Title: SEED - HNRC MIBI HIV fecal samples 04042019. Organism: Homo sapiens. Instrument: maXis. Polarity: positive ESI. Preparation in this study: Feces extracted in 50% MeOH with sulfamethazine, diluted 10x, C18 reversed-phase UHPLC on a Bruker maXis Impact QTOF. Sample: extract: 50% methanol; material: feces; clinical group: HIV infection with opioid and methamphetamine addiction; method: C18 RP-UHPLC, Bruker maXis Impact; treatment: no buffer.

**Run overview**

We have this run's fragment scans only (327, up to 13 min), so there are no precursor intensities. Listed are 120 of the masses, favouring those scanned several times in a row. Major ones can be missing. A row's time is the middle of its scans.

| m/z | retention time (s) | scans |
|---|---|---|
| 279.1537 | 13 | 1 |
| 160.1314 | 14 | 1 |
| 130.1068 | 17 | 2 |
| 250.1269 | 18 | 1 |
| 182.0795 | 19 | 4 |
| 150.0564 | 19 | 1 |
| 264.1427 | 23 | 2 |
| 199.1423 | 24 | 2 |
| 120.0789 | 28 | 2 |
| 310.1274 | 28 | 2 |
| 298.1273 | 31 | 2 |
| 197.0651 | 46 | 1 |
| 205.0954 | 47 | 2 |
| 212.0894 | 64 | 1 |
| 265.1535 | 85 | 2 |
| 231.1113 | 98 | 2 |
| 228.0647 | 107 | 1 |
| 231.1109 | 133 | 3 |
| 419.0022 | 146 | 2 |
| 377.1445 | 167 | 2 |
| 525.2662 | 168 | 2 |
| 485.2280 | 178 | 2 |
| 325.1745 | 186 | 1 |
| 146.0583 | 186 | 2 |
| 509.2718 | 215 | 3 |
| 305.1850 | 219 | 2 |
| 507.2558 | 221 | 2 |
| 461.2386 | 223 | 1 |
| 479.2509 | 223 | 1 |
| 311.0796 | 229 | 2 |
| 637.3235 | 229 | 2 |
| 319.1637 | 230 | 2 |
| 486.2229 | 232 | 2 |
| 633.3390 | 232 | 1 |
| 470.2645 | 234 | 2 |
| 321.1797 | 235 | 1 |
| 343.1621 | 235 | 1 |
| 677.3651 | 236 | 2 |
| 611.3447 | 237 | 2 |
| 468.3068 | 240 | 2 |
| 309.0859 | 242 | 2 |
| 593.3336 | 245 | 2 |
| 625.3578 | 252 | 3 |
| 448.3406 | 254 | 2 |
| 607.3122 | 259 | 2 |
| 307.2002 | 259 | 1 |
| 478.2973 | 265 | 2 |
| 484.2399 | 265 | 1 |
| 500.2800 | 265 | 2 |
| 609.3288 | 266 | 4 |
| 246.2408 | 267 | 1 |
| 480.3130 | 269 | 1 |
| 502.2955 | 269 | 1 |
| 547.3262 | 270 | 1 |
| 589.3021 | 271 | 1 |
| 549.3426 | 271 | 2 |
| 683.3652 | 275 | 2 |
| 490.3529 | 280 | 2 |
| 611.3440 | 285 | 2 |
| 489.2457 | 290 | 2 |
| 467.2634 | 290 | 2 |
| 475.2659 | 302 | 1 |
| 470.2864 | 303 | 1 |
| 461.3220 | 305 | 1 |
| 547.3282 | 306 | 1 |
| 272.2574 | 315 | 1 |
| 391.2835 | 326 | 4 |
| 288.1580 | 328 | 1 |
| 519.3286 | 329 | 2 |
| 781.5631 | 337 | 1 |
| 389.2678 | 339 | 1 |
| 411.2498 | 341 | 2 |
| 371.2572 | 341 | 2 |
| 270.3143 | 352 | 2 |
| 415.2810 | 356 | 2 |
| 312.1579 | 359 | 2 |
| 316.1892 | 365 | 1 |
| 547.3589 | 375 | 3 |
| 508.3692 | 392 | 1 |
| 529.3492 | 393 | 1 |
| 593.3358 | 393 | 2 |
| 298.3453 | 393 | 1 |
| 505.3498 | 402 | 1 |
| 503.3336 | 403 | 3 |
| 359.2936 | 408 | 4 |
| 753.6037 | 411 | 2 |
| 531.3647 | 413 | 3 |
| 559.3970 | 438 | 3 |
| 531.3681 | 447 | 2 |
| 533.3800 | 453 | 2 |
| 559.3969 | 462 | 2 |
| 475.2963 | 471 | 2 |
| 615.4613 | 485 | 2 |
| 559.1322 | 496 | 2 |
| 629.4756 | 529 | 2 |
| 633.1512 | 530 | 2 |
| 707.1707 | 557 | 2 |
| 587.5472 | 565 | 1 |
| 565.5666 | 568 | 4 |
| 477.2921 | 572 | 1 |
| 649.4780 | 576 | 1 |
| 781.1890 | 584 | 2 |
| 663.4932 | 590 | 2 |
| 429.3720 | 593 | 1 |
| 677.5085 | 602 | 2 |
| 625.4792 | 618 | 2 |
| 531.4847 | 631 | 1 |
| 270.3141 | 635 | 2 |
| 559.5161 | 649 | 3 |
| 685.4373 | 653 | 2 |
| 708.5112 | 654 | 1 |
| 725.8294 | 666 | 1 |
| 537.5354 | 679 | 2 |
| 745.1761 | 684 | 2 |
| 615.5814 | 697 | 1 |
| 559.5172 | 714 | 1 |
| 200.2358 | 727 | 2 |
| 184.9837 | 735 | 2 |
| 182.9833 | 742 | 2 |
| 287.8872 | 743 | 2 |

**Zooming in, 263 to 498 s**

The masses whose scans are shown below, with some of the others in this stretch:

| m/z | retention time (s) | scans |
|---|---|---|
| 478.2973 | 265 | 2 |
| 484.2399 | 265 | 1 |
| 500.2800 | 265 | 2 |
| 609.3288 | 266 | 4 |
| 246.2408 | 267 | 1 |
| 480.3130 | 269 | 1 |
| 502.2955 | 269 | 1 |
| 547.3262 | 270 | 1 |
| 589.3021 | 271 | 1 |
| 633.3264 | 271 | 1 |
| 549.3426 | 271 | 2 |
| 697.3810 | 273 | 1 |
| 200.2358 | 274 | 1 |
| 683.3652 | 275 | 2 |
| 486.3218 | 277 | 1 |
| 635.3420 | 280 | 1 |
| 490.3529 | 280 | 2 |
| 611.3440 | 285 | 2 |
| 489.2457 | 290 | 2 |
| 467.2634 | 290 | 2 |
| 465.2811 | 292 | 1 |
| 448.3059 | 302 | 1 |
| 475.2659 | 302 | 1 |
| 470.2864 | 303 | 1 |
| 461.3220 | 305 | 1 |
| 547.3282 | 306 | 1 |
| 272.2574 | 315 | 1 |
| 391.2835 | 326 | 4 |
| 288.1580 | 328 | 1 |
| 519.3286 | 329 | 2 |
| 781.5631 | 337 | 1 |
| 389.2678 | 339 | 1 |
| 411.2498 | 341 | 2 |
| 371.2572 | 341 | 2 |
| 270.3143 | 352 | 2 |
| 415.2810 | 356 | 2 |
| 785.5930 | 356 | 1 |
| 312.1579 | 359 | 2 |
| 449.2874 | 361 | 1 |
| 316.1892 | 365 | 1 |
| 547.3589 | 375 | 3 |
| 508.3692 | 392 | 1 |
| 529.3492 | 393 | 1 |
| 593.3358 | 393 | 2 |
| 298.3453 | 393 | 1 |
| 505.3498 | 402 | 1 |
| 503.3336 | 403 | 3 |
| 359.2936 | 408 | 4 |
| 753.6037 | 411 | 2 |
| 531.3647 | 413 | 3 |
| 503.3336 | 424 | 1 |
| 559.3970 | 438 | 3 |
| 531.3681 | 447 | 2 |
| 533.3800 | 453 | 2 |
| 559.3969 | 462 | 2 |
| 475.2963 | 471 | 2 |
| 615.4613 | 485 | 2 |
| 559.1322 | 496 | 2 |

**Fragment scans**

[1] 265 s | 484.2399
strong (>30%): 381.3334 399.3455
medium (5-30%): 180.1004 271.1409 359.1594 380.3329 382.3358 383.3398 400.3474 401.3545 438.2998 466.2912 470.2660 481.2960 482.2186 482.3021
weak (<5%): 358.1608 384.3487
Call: Tentative composition C26H34N3O6+. A better scan would help confirm this. Much of the strong signal is not assigned to this ion.

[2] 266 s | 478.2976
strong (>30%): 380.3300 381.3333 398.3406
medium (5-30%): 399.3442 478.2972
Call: Tentative composition C27H44NO4S+. Likely class: Steroids and steroid derivatives.
Peak formulas, by exact mass: m/z 380.3300 C27H42N+ | m/z 398.3406 C27H44NO+ | m/z 478.2972 precursor

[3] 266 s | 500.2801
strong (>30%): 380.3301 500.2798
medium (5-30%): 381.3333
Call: Tentative composition C27H43NNaO4S+. A better scan would help confirm this.

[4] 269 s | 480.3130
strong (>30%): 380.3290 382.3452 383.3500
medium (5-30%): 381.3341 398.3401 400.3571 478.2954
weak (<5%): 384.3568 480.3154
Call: Likely formula C27H45NO4S ([M+H]+, ion C27H46NO4S+). Likely class: Steroids and steroid derivatives. A better scan would help confirm this.
Peak formulas, by exact mass: m/z 382.3452 C27H44N+ | m/z 384.3568 C27H46N+ | m/z 398.3401 C27H44NO+ | m/z 400.3571 C27H46NO+ | m/z 480.3154 precursor

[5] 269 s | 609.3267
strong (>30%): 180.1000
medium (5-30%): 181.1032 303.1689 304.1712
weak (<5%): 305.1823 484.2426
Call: Likely formula C33H44N4O7 ([M+H]+, ion C33H45N4O7+). Likely class: Tetrapyrroles and derivatives.
Peak formulas, by exact mass: m/z 180.1000 C10H14NO2+

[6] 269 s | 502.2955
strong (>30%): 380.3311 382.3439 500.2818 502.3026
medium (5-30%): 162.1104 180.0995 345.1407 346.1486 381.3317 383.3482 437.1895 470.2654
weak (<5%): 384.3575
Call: Appears at about the same time as scan 4, and together they fit one molecule, C27H45NO4S, as [M+H]+ there and [M+Na]+ here. So this ion is probably C27H45NNaO4S+.

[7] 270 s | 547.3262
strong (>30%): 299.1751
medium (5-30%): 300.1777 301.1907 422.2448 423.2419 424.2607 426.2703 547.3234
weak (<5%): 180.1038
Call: Likely formula C32H42N4O4 ([M+H]+, ion C32H43N4O4+). A better scan would help confirm this.
Peak formulas, by exact mass: m/z 423.2419 C29H31N2O+ | m/z 424.2607 C30H34NO+ | m/z 547.3234 precursor

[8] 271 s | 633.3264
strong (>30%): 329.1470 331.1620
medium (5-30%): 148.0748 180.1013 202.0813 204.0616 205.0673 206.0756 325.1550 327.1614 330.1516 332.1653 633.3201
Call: Tentative composition C33H46N4NaO7+. This ion alone may not settle the call.
Peak formulas, by exact mass: m/z 148.0748 C9H10NO+ | m/z 180.1013 C10H14NO2+ | m/z 633.3201 precursor

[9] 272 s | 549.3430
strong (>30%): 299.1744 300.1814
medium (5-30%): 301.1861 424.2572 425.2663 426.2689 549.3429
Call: Likely formula C32H44N4O4 ([M+H]+, ion C32H45N4O4+). Likely class: Tetrapyrroles and derivatives. A better scan would help confirm this.
Peak formulas, by exact mass: m/z 425.2663 C27H37O4+ | m/z 549.3429 precursor

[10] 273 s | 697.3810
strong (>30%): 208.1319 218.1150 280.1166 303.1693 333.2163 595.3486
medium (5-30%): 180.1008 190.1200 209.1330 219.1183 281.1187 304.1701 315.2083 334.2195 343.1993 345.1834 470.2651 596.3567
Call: No confident formula. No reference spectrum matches.

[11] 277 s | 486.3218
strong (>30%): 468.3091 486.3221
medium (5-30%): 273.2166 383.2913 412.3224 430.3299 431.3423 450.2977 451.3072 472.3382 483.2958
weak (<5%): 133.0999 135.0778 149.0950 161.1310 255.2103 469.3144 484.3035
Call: Tentative composition C26H48NO5S+.
Ranked candidates for C26H47NO5S [M+H]+: CC(CCCNCCS(=O)(=O)O)C1CCC2C3CC(O)C4CC(O)CCC4(C)C3CCC12C, p=0.17 | CC(CCCNCCS(=O)(=O)O)C1CCC2C3C(O)CC4CC(O)CCC4(C)C3CCC12C, p=0.13 | CCC1C(O)C2C3CCC(C(C)CCCNS(=O)(=O)O)C3(C)CCC2C2(C)CCC(O)CC12, p=0.07 | CC(CCCNCCS(=O)(=O)O)C1CCC2C3CCC4CC(O)CCC4(C)C3CC(O)C12C (in silico), p=0.03 | something else, p=0.60
Peak formulas, by exact mass: m/z 133.0999 C10H13+ | m/z 135.0778 C9H11O+ | m/z 149.0950 C10H13O+ | m/z 161.1310 C12H17+ | m/z 273.2166 C19H29O+ | m/z 412.3224 C24H46NO2S+ | m/z 430.3299 C24H48NO3S+ | m/z 450.2977 C26H44NO3S+ | m/z 468.3091 C26H46NO4S+ | m/z 486.3221 precursor

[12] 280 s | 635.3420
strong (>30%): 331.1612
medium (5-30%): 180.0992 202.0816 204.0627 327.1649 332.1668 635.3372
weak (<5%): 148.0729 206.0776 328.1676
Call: Tentative composition C33H48N4NaO7+. This ion alone may not settle the call.

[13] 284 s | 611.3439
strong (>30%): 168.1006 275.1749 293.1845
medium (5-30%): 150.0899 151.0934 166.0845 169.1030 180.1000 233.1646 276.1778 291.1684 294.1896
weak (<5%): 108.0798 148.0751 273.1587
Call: Tentative composition C33H47N4O7+. Likely class: Tetrapyrroles and derivatives.
Peak formulas, by exact mass: m/z 108.0798 C7H10N+ | m/z 148.0751 C9H10NO+ | m/z 150.0899 C9H12NO+ | m/z 166.0845 C9H12NO2+ | m/z 168.1006 C9H14NO2+ | m/z 180.1000 C10H14NO2+ | m/z 233.1646 C14H21N2O+

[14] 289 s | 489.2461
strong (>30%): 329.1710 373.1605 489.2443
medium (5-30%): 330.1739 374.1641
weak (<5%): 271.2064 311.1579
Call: Likely formula C25H38O8 ([M+Na]+, ion C25H38NaO8+).
Ranked candidates for C25H38O8 [M+Na]+: CCC(C)(C)C(=O)OC1CC(C(=O)O)C=C2C=CC(C)C(CCC(O)CC(O)CC(=O)O)C21, p=0.24 | something else, p=0.76
Peak formulas, by exact mass: m/z 311.1579 C18H24NaO3+ | m/z 373.1605 C19H26NaO6+ | m/z 489.2443 precursor

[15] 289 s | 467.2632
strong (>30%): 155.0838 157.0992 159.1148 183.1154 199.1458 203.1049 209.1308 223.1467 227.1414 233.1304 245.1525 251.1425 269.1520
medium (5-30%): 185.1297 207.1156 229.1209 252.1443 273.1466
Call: Appears at about the same time as scan 14, and together they fit one molecule, C25H38O8, as [M+Na]+ there and [M+H]+ here. That would make the ion C25H39O8+.
Peak formulas, by exact mass: m/z 155.0838 C12H11+ | m/z 157.0992 C12H13+ | m/z 159.1148 C12H15+ | m/z 183.1154 C14H15+ | m/z 185.1297 C14H17+ | m/z 199.1458 C15H19+ | m/z 203.1049 C13H15O2+ | m/z 207.1156 C16H15+ | m/z 209.1308 C16H17+ | m/z 223.1467 C17H19+ | m/z 227.1414 C16H19O+ | m/z 229.1209 C15H17O2+ | m/z 233.1304 C18H17+ | m/z 245.1525 C16H21O2+ | m/z 251.1425 C18H19O+ | m/z 273.1466 C17H21O3+

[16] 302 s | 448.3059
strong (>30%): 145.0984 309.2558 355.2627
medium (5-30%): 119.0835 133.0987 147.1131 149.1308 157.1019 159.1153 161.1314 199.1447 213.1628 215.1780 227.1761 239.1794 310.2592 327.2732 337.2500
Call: Likely formula C26H41NO5 ([M+H]+, ion C26H42NO5+). Likely class: Steroids and steroid derivatives.
Ranked candidates for C26H41NO5 [M+H]+: CC(CCC(=O)NCC(=O)O)C1CCC2C3CCC4CC(O)CCC4(C)C3CC(=O)C12C (in silico), p=0.12 | something else, p=0.88
Peak formulas, by exact mass: m/z 119.0835 C9H11+ | m/z 133.0987 C10H13+ | m/z 145.0984 C11H13+ | m/z 149.1308 C11H17+ | m/z 159.1153 C12H15+ | m/z 161.1314 C12H17+ | m/z 199.1447 C15H19+ | m/z 213.1628 C16H21+ | m/z 215.1780 C16H23+ | m/z 227.1761 C17H23+ | m/z 239.1794 C18H23+ | m/z 309.2558 C23H33+ | m/z 337.2500 C24H33O+ | m/z 355.2627 C24H35O2+

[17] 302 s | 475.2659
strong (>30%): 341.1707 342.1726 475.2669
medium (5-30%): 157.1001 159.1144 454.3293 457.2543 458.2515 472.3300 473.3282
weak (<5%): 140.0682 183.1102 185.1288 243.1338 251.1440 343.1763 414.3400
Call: Likely formula C25H40O7 ([M+Na]+, ion C25H40NaO7+).
Ranked candidates for C25H40O7 [M+Na]+: CCC(C)(C)C(=O)OC1CC(CO)C=C2C=CC(C)C(CCC(O)CC(O)CC(=O)O)C21, p=0.29 | CCC(C)(C)C(=O)OC1CC(C)C(O)C2=CC(O)C(C)C(CCC3CC(O)CC(=O)O3)C21, p=0.22 | something else, p=0.49
Peak formulas, by exact mass: m/z 157.1001 C12H13+ | m/z 251.1440 C11H23O6+ | m/z 341.1707 C19H26NaO4+ | m/z 457.2543 C25H38NaO6+ | m/z 475.2669 precursor

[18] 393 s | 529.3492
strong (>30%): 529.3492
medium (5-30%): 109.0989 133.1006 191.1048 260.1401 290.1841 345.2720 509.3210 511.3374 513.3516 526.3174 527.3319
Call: Mass differences fit H2O to 511.3374. Tentative formulas, best first: C25H54O9P+ 0.33; C30H50NaO6+ 0.27; C27H49N2O8+ 0.17. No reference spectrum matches.

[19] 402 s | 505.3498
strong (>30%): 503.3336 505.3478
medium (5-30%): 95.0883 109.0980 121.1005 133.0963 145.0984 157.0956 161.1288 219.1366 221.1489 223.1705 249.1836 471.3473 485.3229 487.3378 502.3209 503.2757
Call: Tentative composition C30H49O6+. A better scan would help confirm this.

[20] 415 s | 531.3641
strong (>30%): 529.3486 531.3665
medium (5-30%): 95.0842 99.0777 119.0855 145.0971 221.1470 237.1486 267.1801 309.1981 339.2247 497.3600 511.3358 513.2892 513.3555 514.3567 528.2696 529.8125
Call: Tentative composition C30H52NaO6+.

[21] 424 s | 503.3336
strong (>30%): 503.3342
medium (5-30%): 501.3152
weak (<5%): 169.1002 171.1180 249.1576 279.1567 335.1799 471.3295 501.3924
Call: Tentative composition C28H48NaO6+. A better scan would help confirm this.

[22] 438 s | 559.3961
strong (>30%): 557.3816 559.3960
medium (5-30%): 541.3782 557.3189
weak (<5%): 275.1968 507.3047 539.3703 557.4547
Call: Tentative composition C32H56NaO6+. A better scan would help confirm this.

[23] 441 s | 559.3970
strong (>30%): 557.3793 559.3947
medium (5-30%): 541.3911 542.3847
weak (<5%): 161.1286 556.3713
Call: Tentative composition C32H56NaO6+. A better scan would help confirm this.

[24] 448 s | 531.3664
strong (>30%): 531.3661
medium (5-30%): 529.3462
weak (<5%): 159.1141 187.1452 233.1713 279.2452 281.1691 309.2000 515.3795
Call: Tentative composition C30H52NaO6+. A better scan would help confirm this.

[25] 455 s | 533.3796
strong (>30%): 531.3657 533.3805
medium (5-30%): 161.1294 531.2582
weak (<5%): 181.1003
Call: Tentative composition C30H54NaO6+. A better scan would help confirm this.

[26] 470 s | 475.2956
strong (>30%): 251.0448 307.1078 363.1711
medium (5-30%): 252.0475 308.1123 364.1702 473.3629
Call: Tentatively bis(2,4-ditert-butylphenyl) hydrogen phosphate, CC(C)(C)c1ccc(OP(=O)(O)Oc2ccc(C(C)(C)C)cc2C(C)(C)C)c(C(C)(C)C)c1 (C28H43O4P, [M+H]+). Likely class: Organic phosphoric acids and derivatives.
Ranked candidates for C28H43O4P [M+H]+: bis(2,4-ditert-butylphenyl) hydrogen phosphate, CC(C)(C)c1ccc(OP(=O)(O)Oc2ccc(C(C)(C)C)cc2C(C)(C)C)c(C(C)(C)C)c1, p=0.58 | something else, p=0.42
Peak formulas, by exact mass: m/z 307.1078 C16H20O4P+ | m/z 363.1711 C20H28O4P+

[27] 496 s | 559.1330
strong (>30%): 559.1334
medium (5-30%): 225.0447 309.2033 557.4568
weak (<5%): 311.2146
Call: Reads as siloxane background ion. A better scan would help confirm this.

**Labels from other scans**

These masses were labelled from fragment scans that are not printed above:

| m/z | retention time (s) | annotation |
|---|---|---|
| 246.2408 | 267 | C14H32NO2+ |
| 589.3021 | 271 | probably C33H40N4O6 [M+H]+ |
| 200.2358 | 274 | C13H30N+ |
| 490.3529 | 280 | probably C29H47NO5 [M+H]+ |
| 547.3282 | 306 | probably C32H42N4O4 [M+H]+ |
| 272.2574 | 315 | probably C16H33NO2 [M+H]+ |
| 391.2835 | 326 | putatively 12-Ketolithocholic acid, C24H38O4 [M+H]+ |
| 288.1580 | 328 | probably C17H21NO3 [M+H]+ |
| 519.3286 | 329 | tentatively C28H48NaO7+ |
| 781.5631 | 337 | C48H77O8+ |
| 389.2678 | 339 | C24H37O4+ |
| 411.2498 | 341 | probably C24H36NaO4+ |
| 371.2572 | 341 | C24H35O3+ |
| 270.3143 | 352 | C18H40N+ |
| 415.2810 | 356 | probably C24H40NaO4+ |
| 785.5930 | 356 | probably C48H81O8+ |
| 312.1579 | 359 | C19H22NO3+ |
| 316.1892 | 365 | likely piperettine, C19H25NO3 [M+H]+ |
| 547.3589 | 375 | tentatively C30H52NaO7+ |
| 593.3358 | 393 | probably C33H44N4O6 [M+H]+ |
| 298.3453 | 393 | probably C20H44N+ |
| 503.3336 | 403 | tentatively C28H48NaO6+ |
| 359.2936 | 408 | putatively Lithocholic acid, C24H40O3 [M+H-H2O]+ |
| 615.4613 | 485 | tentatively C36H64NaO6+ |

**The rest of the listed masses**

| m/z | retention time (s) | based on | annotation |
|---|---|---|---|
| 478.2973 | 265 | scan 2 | tentatively C27H44NO4S+ |
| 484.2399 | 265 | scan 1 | tentatively C26H34N3O6+ (the spectrum may be mixed) |
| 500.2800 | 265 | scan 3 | tentatively C27H43NNaO4S+ |
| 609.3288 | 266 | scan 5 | probably C33H44N4O7 [M+H]+ |
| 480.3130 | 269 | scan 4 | probably C27H45NO4S [M+H]+ |
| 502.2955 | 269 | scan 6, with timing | probably [M+Na]+ of the molecule that gives 480.3130 (C27H45NO4S) |
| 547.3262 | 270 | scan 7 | probably C32H42N4O4 [M+H]+ |
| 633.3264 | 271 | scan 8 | tentatively C33H46N4NaO7+ |
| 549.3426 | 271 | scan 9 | probably C32H44N4O4 [M+H]+ |
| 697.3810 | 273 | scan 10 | unknown |
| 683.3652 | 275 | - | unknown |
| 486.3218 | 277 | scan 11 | tentatively C26H48NO5S+ |
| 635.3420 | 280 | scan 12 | tentatively C33H48N4NaO7+ |
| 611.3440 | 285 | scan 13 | tentatively C33H47N4O7+ |
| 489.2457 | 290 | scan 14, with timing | probably [M+Na]+ of the molecule that gives 467.2634 (C25H38O8) |
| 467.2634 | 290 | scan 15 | probably C25H38O8 [M+H]+ |
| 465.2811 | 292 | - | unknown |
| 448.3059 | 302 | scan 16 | probably C26H41NO5 [M+H]+ |
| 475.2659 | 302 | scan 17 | probably C25H40O7 [M+Na]+ |
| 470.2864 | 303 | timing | probably [M+Na]+ of the molecule that gives 448.3059 (C26H41NO5) |
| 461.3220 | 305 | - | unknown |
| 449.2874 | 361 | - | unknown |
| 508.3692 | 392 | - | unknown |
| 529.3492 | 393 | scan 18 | unknown |
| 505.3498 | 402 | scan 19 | tentatively C30H49O6+ |
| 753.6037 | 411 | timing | probably [2M+H]+ of the molecule that gives 359.2936 (putatively Lithocholic acid) |
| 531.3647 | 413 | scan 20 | tentatively C30H52NaO6+ |
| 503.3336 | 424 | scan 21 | tentatively C28H48NaO6+ |
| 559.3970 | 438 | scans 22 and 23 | tentatively C32H56NaO6+ |
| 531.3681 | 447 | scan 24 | tentatively C30H52NaO6+ |
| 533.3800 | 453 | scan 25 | tentatively C30H54NaO6+ |
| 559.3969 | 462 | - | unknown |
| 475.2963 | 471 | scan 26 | tentatively bis(2,4-ditert-butylphenyl) hydrogen phosphate, C28H43O4P [M+H]+, usually a lab contaminant |
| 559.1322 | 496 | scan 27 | probably a siloxane background ion |

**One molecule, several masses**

- At 269 s, 2 masses probably come from one molecule, C27H45NO4S: 480.3130 [M+H]+ and 502.2955 [M+Na]+.
- At 290 s, 2 masses probably come from one molecule, C25H38O8: 467.2634 [M+H]+ and 489.2457 [M+Na]+.
- At 302 s, 2 masses probably come from one molecule, C26H41NO5: 448.3059 [M+H]+ and 470.2864 [M+Na]+.
- At 408 s, 2 masses probably come from one molecule, putatively Lithocholic acid (C24H40O3): 359.2936 [M+H-H2O]+ and 753.6037 [2M+H]+.